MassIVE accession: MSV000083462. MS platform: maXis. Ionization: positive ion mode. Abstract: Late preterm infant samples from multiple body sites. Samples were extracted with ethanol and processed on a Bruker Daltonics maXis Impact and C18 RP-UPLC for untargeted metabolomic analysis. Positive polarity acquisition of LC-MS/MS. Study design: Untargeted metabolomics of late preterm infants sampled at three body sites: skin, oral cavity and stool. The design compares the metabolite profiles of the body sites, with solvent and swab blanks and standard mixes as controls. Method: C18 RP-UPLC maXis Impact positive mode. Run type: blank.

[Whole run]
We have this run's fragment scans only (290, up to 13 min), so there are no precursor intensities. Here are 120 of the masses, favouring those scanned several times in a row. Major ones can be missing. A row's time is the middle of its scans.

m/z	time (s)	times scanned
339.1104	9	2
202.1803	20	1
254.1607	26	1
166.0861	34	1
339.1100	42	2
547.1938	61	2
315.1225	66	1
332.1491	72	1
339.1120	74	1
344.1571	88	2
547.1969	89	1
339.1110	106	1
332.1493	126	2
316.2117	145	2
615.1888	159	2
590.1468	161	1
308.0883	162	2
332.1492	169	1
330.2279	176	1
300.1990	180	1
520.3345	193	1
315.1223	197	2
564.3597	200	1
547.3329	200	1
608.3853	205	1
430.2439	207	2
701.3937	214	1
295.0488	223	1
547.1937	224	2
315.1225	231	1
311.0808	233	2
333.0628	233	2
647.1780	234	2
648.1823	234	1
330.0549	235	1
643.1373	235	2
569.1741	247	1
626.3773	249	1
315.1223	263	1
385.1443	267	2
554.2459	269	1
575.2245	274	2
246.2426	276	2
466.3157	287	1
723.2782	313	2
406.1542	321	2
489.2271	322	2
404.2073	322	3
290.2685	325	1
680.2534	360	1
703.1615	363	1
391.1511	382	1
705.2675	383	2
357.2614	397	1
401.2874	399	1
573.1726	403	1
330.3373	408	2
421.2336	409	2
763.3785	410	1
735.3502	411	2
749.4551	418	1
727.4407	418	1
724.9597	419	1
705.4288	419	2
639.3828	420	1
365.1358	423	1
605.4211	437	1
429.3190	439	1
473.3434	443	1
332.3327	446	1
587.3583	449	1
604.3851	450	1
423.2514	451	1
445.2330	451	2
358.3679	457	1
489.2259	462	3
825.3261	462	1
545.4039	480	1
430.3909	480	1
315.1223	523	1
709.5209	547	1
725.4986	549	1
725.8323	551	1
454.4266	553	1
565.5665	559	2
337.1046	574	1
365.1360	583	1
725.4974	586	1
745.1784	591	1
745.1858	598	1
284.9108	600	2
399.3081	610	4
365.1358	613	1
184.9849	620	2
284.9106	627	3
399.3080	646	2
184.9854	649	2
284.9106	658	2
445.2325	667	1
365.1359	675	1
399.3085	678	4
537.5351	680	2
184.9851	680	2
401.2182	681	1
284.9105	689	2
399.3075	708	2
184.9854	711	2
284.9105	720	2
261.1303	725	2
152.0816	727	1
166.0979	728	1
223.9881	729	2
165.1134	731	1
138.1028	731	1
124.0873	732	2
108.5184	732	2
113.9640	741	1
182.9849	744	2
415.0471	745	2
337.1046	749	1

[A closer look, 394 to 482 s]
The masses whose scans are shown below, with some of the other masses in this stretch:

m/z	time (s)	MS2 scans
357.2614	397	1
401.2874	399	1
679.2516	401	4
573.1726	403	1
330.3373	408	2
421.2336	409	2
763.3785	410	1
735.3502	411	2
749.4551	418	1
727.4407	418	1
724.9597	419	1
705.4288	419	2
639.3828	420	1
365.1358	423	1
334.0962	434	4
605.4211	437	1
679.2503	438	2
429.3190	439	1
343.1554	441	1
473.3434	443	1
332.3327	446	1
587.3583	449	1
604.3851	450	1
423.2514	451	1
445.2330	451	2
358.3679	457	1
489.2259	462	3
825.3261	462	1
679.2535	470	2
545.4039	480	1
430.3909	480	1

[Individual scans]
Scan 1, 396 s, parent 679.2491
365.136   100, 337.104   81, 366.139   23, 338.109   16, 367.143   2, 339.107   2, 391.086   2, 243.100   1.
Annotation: Ion formula probably C38H40NaO10+. Another ion of the same compound would help confirm this.

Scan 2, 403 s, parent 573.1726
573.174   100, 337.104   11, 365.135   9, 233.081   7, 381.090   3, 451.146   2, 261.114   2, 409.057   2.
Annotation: Likely formula C30H30O10 ([M+Na]+, ion C30H30NaO10+). A better scan would help confirm this.
Possible structures for C30H30O10 [M+Na]+ (probability):
  O=C(OCCOCCOC(=O)c1ccccc1C(=O)OCCOCCOC(=O)c1ccccc1)c1ccccc1 (in silico) (13%)
  not listed (87%)
Assigned peaks:
  261.114 = C15H17O4+
  573.174 = C30H30NaO10+ precursor

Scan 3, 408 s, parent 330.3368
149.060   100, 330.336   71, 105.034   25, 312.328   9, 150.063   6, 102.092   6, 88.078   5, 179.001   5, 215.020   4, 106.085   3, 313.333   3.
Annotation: The ion is C20H44NO2+.

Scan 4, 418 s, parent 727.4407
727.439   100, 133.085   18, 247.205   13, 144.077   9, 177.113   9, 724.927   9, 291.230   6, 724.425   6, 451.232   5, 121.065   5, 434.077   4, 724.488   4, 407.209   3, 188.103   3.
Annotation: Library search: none. Ranked ion formulas (unconfirmed): C42H63O10+, score 0.09.

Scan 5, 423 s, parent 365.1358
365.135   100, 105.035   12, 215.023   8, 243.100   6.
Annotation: Likely formula C20H22O5 ([M+Na]+, ion C20H22NaO5+). A better scan would help confirm this.
Possible structures for C20H22O5 [M+Na]+ (probability):
  Di(propylene glycol) dibenzoate, CC(COCC(C)OC(=O)c1ccccc1)OC(=O)c1ccccc1 (20%)
  2-(2-benzoyloxypropoxy)propyl benzoate, CC(COC(=O)c1ccccc1)OCC(C)OC(=O)c1ccccc1 (11%)
  3-(3-benzoyloxypropoxy)propyl benzoate, O=C(OCCCOCCCOC(=O)c1ccccc1)c1ccccc1 (8%)
  not listed (61%)
Assigned peaks:
  105.035 = C7H5O+
  365.135 = C20H22NaO5+ precursor

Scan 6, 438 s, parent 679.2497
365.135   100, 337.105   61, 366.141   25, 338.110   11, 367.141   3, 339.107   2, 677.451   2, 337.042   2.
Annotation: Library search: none. Ranked ion formulas (unconfirmed): C29H43O18+, score 0.10.

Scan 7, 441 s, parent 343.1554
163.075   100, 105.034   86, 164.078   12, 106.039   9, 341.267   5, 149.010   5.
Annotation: [M+H]+ of C20H22O5; best candidate, uncertain: Di(propylene glycol) dibenzoate, CC(COCC(C)OC(=O)c1ccccc1)OC(=O)c1ccccc1.
Possible structures for C20H22O5 [M+H]+ (probability):
  Di(propylene glycol) dibenzoate, CC(COCC(C)OC(=O)c1ccccc1)OC(=O)c1ccccc1 (61%)
  2-(2-benzoyloxypropoxy)propyl benzoate, CC(COC(=O)c1ccccc1)OCC(C)OC(=O)c1ccccc1 (11%)
  3-(3-benzoyloxypropoxy)propyl benzoate, O=C(OCCCOCCCOC(=O)c1ccccc1)c1ccccc1 (10%)
  2-(1-benzoyloxypropan-2-yloxy)propyl benzoate, CC(COC(=O)c1ccccc1)OC(C)COC(=O)c1ccccc1 (9%)
  not listed (9%)
Assigned peaks:
  105.034 = C7H5O+
  163.075 = C10H11O2+ (C10H12O3 lost)

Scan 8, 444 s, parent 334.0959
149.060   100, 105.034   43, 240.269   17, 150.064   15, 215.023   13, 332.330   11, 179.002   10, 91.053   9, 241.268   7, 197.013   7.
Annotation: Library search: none. Formula: undetermined.

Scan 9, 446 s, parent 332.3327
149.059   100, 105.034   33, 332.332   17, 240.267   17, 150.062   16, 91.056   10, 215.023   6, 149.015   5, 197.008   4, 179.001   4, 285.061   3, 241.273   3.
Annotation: Ion formula probably C23H42N+. Some main peaks are unassigned, so the spectrum may be mixed.

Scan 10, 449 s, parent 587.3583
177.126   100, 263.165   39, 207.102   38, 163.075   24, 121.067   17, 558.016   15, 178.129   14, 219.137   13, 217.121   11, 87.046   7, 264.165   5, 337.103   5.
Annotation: Level 3: C34H50O8 | [M+H]+ | Cc1cc(CCC(=O)OCCOCCOCCOC(=O)CCc2cc(C)c(O)c(C(C)(C)C)c2)cc(C(C)(C)C)c1O or isomer.
Assigned peaks:
  121.067 = C8H9O+
  163.075 = C10H11O2+
  177.126 = C12H17O+
  207.102 = C12H15O3+
  219.137 = C14H19O2+
  263.165 = C16H23O3+

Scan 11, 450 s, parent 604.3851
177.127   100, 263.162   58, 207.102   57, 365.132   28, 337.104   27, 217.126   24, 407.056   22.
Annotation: Elutes with scan 10, and the two masses fit one molecule, C34H50O8, as [M+H]+ there and [M+NH4]+ here. [M+NH4]+ of C34H50O8; best candidate, uncertain: Cc1cc(CCC(=O)OCCOCCOCCOC(=O)CCc2cc(C)c(O)c(C(C)(C)C)c2)cc(C(C)(C)C)c1O.
Possible structures for C34H50O8 [M+NH4]+ (probability):
  Cc1cc(CCC(=O)OCCOCCOCCOC(=O)CCc2cc(C)c(O)c(C(C)(C)C)c2)cc(C(C)(C)C)c1O (54%)
  CCCCc1cc(CCC(=O)OCCOCCOCCOC(=O)CCc2cc(C)c(O)c(CCCC)c2)cc(C)c1O (5%)
  CCC(C)c1cc(CCC(=O)OCCOCCOCCOC(=O)CCc2cc(C)c(O)c(C(C)CC)c2)cc(C)c1O (3%)
  not listed (38%)
Assigned peaks:
  177.127 = C12H17O+
  207.102 = C12H15O3+
  263.162 = C16H23O3+

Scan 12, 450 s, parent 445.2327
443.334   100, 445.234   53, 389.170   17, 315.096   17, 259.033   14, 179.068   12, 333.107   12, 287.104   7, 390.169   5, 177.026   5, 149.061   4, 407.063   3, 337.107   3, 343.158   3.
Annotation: Ion formula probably C20H39NaO7P+.

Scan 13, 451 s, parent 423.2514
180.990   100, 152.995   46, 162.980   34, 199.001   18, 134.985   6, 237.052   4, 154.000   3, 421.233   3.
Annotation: [M+H]+ of C20H39O7P; best candidate, uncertain: dibutyl 2-dibutoxyphosphorylbutanedioate, CCCCOC(=O)CC(C(=O)OCCCC)P(=O)(OCCCC)OCCCC. A better scan would help confirm this.
Possible structures for C20H39O7P [M+H]+ (probability):
  dibutyl 2-dibutoxyphosphorylbutanedioate, CCCCOC(=O)CC(C(=O)OCCCC)P(=O)(OCCCC)OCCCC (58%)
  not listed (42%)
Assigned peaks:
  134.985 = C3H4O4P+
  152.995 = C3H6O5P+
  162.980 = C4H4O5P+
  180.990 = C4H6O6P+
  237.052 = C8H14O6P+ (C12H26O lost)

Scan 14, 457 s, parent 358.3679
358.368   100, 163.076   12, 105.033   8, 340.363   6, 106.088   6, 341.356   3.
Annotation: The ion is C22H48NO2+. A better scan would help confirm this.

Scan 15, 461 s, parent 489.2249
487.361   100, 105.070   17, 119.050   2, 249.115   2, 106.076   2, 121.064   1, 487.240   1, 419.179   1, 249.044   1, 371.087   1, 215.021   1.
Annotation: Ion formula probably C30H33O6+. Another ion of the same compound would help confirm this. Some main peaks are unassigned, so the spectrum may be mixed.

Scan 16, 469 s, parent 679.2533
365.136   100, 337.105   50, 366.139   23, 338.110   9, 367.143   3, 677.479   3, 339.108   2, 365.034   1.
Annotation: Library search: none. Ranked ion formulas (unconfirmed): C40H39O10+, score 0.12.

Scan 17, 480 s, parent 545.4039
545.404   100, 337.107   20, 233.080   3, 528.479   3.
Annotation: Ion formula probably C28H58NaO8+. Another ion of the same compound would help confirm this.

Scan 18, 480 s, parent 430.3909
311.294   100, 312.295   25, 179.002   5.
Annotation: [M]+ of C25H52NO4; a weak lead is bis(2-hydroxyethyl)-methyl-(2-octadecanoyloxyethyl)azanium, CCCCCCCCCCCCCCCCCC(=O)OCC[N+](C)(CCO)CCO or something close to it. A better scan would help confirm this.
Assigned peaks:
  311.294 = C20H39O2+ (C5H13NO2 lost)

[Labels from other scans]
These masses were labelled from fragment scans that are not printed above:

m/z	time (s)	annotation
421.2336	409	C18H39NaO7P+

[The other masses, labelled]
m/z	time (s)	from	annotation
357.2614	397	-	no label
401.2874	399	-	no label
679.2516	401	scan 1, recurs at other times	tentatively C38H40NaO10+ (perhaps background, or a peak's tail)
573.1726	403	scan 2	probably C30H30O10 [M+Na]+
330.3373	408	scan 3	probably C20H44NO2+
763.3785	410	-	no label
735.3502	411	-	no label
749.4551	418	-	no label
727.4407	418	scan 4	no label
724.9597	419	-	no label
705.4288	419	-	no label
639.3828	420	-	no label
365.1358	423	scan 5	probably C20H22O5 [M+Na]+
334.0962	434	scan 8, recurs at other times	no label (perhaps background, or a peak's tail)
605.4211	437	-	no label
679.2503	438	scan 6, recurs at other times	no label (perhaps background, or a peak's tail)
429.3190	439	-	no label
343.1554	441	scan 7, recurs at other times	tentatively Di(propylene glycol) dibenzoate, C20H22O5 [M+H]+, usually a lab contaminant (perhaps background, or a peak's tail)
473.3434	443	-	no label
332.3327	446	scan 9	tentatively C23H42N+ (the spectrum may be mixed)
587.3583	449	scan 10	tentatively Cc1cc(CCC(=O)OCCOCCOCCOC(=O)CCc2cc(C)c(O)c(C(C)(C)C)c2)cc(C(C)(C)C)c1O or an isomer, C34H50O8 [M+H]+, usually a lab contaminant
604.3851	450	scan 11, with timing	probably [M+NH4]+ of the molecule that gives 587.3583 (C34H50O8), usually a lab contaminant
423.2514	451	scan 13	tentatively dibutyl 2-dibutoxyphosphorylbutanedioate, C20H39O7P [M+H]+, usually a lab contaminant
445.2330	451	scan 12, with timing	probably [M+Na]+ of the molecule that gives 423.2514 (tentatively dibutyl 2-dibutoxyphosphorylbutanedioate), usually a lab contaminant
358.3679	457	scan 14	probably C22H48NO2+
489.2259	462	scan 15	tentatively C30H33O6+ (the spectrum may be mixed)
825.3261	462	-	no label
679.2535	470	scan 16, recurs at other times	no label (perhaps background, or a peak's tail)
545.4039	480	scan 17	tentatively C28H58NaO8+
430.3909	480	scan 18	tentatively bis(2-hydroxyethyl)-methyl-(2-octadecanoyloxyethyl)azanium or an isomer, C25H52NO4 [M]+, usually a lab contaminant

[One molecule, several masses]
- At 449 s, 2 masses probably come from one molecule, tentatively Cc1cc(CCC(=O)OCCOCCOCCOC(=O)CCc2cc(C)c(O)c(C(C)(C)C)c2)cc(C(C)(C)C)c1O or an isomer (C34H50O8), usually a lab contaminant: 587.3583 [M+H]+ and 604.3851 [M+NH4]+.
- At 451 s, 2 masses probably come from one molecule, tentatively dibutyl 2-dibutoxyphosphorylbutanedioate (C20H39O7P), usually a lab contaminant: 423.2514 [M+H]+ and 445.2330 [M+Na]+.